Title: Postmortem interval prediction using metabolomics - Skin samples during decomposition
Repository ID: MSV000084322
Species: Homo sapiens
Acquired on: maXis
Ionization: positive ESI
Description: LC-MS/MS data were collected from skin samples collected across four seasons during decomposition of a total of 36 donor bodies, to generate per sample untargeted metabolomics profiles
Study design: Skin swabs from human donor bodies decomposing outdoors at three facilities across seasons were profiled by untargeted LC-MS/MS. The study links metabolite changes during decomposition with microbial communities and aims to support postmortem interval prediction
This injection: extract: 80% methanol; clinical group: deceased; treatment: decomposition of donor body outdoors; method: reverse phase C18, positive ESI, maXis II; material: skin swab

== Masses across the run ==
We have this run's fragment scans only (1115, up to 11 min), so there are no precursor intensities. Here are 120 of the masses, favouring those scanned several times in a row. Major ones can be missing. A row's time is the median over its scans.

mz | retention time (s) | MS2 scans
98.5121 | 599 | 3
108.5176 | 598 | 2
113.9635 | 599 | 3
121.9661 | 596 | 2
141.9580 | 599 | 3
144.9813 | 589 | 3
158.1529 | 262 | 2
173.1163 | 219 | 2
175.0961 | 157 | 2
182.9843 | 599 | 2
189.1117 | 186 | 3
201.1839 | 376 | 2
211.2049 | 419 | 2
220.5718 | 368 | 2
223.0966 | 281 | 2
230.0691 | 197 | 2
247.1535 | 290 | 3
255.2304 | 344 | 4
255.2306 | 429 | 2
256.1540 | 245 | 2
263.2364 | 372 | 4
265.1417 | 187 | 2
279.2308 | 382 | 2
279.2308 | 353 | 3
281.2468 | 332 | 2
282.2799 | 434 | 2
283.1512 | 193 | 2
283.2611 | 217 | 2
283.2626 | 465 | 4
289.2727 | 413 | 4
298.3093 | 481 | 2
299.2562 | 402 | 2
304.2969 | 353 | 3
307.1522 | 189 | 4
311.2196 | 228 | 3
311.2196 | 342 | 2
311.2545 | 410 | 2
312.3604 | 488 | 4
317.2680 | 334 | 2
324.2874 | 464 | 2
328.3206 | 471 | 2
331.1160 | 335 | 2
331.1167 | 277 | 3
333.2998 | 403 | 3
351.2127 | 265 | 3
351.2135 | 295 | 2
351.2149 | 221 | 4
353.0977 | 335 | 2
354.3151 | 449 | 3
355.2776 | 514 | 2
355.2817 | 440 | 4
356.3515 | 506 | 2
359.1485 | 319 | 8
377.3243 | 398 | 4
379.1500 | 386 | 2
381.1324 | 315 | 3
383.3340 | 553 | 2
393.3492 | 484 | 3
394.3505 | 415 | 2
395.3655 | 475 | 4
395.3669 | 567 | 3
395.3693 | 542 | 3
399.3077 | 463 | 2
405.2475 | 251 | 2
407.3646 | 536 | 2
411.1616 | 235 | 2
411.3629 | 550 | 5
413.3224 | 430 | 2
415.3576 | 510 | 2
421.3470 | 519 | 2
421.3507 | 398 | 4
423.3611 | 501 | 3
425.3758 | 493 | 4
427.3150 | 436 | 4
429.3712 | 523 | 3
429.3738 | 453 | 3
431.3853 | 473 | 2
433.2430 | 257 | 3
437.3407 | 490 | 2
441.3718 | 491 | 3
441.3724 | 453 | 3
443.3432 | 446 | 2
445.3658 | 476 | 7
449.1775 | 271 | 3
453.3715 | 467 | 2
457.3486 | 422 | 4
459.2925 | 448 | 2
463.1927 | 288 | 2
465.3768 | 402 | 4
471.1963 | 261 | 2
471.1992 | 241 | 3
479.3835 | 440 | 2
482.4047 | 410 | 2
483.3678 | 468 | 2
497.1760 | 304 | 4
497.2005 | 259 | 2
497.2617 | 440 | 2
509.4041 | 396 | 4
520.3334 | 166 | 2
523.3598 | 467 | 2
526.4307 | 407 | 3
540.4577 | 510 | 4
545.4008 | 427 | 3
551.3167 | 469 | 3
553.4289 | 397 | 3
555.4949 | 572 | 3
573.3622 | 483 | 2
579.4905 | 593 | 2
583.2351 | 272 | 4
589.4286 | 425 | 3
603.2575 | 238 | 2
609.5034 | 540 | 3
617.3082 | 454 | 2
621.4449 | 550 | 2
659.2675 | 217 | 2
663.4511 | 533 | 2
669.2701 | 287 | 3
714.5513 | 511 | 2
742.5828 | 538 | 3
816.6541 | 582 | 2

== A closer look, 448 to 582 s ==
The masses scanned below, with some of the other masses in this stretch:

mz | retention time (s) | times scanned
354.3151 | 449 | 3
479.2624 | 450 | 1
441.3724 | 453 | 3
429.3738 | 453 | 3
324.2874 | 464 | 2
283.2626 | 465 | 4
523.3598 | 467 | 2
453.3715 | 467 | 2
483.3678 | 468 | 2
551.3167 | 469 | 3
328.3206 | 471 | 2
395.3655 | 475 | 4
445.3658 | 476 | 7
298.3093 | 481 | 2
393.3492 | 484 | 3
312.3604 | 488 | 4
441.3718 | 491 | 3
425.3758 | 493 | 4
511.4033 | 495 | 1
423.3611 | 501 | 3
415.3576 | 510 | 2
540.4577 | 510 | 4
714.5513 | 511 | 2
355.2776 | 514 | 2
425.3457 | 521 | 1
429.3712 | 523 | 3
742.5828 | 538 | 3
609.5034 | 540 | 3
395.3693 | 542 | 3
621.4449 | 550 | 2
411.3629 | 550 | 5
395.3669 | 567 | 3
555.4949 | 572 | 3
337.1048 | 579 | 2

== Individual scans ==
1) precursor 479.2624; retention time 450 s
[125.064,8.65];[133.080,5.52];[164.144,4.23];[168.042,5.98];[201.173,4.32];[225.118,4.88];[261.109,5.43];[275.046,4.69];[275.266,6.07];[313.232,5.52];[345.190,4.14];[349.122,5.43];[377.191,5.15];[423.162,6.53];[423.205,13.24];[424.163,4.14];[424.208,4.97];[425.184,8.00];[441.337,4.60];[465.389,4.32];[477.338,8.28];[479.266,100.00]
Losses from the precursor: C4H8 to 423.205. Fragments with one fitting formula: 164.144 C11H18N+.

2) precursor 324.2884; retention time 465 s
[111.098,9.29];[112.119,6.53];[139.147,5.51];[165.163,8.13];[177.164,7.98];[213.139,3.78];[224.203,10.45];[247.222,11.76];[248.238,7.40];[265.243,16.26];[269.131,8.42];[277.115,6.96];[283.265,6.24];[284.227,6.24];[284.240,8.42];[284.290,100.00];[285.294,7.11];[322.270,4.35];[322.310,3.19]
Ion formula probably C20H38NO2+. A better scan would help confirm this. Some main peaks are unassigned, so the spectrum may be mixed.

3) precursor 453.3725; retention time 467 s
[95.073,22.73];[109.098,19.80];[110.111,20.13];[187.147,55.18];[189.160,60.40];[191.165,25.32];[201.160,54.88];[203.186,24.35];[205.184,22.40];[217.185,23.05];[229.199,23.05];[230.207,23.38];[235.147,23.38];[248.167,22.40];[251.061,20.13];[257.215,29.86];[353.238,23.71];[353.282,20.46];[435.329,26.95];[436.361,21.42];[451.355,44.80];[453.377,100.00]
Peaks explained: 353.282 C25H37O+, 235.147 C18H19+, 187.147 C14H19+. Ion formula probably C31H49O2+. Some main peaks are unassigned, so the spectrum may be mixed.

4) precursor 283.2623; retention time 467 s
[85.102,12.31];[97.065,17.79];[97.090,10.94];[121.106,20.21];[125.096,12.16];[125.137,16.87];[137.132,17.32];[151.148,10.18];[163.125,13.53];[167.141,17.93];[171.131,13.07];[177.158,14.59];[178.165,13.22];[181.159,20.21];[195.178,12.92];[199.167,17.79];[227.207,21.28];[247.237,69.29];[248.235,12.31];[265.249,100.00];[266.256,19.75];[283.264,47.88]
Peaks explained: 181.159 C12H21O+, 167.141 C11H19O+. Ion formula probably C18H35O2+.

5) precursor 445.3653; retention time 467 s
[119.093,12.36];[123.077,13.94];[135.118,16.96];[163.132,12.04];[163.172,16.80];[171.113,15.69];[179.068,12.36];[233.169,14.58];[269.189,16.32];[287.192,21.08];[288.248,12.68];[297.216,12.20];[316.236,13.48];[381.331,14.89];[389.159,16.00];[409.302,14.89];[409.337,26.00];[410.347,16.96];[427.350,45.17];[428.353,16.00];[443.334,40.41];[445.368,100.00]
Ion formula probably C29H49O3+. A better scan would help confirm this. Some main peaks are unassigned, so the spectrum may be mixed.

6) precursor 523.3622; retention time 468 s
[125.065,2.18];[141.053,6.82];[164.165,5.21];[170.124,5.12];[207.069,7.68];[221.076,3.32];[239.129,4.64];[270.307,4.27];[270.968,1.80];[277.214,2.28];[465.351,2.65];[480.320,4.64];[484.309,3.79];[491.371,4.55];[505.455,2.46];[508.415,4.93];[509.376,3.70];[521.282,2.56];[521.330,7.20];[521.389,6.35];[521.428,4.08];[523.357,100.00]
Ion formula C28H52NaO7+; adduct and structure open. Another ion of the same compound would help confirm this.

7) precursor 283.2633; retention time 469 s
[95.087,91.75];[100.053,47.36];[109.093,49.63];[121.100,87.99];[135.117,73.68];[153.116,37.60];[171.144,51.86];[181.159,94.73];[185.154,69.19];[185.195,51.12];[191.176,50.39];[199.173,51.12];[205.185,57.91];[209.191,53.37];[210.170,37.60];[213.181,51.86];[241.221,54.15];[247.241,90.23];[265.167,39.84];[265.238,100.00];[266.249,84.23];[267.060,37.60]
Losses from the precursor: 2 H2O to 247.241. Ion formula C18H35O2+; adduct and structure open. A better scan would help confirm this. Some main peaks are unassigned, so the spectrum may be mixed.

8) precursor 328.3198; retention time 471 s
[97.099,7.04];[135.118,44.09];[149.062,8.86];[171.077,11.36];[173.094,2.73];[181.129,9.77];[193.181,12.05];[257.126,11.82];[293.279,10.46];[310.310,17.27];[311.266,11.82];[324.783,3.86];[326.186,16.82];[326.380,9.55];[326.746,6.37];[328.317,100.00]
Losses from the precursor: H2O to 310.310. Fragments with one fitting formula: 97.099 C7H13+.

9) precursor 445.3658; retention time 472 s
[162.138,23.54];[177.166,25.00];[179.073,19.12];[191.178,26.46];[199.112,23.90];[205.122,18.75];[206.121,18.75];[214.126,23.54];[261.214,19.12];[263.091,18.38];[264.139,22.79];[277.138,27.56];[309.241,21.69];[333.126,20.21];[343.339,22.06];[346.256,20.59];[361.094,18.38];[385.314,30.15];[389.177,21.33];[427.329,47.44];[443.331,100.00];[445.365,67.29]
Ion formula probably C29H49O3+. A better scan would help confirm this. Some main peaks are unassigned, so the spectrum may be mixed.

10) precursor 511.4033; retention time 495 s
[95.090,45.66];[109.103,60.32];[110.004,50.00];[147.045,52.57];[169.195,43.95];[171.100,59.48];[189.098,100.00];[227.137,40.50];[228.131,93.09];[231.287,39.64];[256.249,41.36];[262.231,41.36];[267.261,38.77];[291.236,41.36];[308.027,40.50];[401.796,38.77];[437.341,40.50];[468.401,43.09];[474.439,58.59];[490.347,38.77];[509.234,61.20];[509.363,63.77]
Losses from the precursor: HNCO to 468.401. Fragments with one fitting formula: 169.195 C12H25+, 109.103 C8H13+.

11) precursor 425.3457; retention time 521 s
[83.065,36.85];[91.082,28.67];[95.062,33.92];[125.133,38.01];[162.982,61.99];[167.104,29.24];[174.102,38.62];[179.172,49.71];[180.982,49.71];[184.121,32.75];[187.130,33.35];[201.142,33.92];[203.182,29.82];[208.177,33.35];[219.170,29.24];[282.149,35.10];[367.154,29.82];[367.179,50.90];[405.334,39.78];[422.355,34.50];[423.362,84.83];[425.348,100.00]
Fragments with one fitting formula: 125.133 C9H17+, 95.062 C5H7N2+.

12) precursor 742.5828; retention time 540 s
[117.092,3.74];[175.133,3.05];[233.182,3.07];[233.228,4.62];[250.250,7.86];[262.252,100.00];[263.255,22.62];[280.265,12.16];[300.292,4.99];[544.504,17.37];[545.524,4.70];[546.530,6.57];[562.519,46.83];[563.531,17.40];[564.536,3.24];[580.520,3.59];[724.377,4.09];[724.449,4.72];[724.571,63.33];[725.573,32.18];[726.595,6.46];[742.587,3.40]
Fragment formulas: 724.571 C42H78NO8+, 562.519 C36H68NO3+, 546.530 C36H68NO2+, 544.504 C36H66NO2+, 280.265 C18H34NO+, 262.252 C18H32N+. Ion C42H80NO9+, likely [M+H]+ of C42H79NO9; structure open.

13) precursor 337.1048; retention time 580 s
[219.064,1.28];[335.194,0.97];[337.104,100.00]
Ion formula C18H18NaO5+; adduct and structure open. Another ion of the same compound would help confirm this.

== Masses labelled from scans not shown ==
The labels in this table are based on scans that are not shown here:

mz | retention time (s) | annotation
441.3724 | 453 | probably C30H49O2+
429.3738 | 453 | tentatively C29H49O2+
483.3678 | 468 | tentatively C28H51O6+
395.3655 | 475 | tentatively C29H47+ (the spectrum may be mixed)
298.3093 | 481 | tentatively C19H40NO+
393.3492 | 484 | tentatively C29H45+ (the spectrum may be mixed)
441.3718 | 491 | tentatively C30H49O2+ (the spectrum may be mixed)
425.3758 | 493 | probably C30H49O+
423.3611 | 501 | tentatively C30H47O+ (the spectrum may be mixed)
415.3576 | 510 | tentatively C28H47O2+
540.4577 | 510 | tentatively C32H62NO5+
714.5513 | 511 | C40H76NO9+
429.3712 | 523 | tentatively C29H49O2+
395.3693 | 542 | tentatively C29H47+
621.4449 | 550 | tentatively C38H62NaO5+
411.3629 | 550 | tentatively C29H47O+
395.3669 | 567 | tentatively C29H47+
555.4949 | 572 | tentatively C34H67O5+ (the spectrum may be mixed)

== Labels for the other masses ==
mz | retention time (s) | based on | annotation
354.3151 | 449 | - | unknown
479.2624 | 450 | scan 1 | unknown
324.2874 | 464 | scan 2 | tentatively C20H38NO2+ (the spectrum may be mixed)
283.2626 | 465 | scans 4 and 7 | tentatively C18H35O2+
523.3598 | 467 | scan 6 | probably C28H52NaO7+
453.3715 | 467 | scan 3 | tentatively C31H49O2+ (the spectrum may be mixed)
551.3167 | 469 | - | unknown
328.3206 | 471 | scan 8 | unknown
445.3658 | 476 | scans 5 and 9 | tentatively C29H49O3+ (the spectrum may be mixed)
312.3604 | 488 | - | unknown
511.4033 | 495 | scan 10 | unknown
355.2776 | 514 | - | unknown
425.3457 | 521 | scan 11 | unknown
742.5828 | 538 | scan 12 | probably C42H79NO9 [M+H]+
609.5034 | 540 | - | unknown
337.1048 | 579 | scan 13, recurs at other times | probably C18H18NaO5+ (perhaps background, or a peak's tail)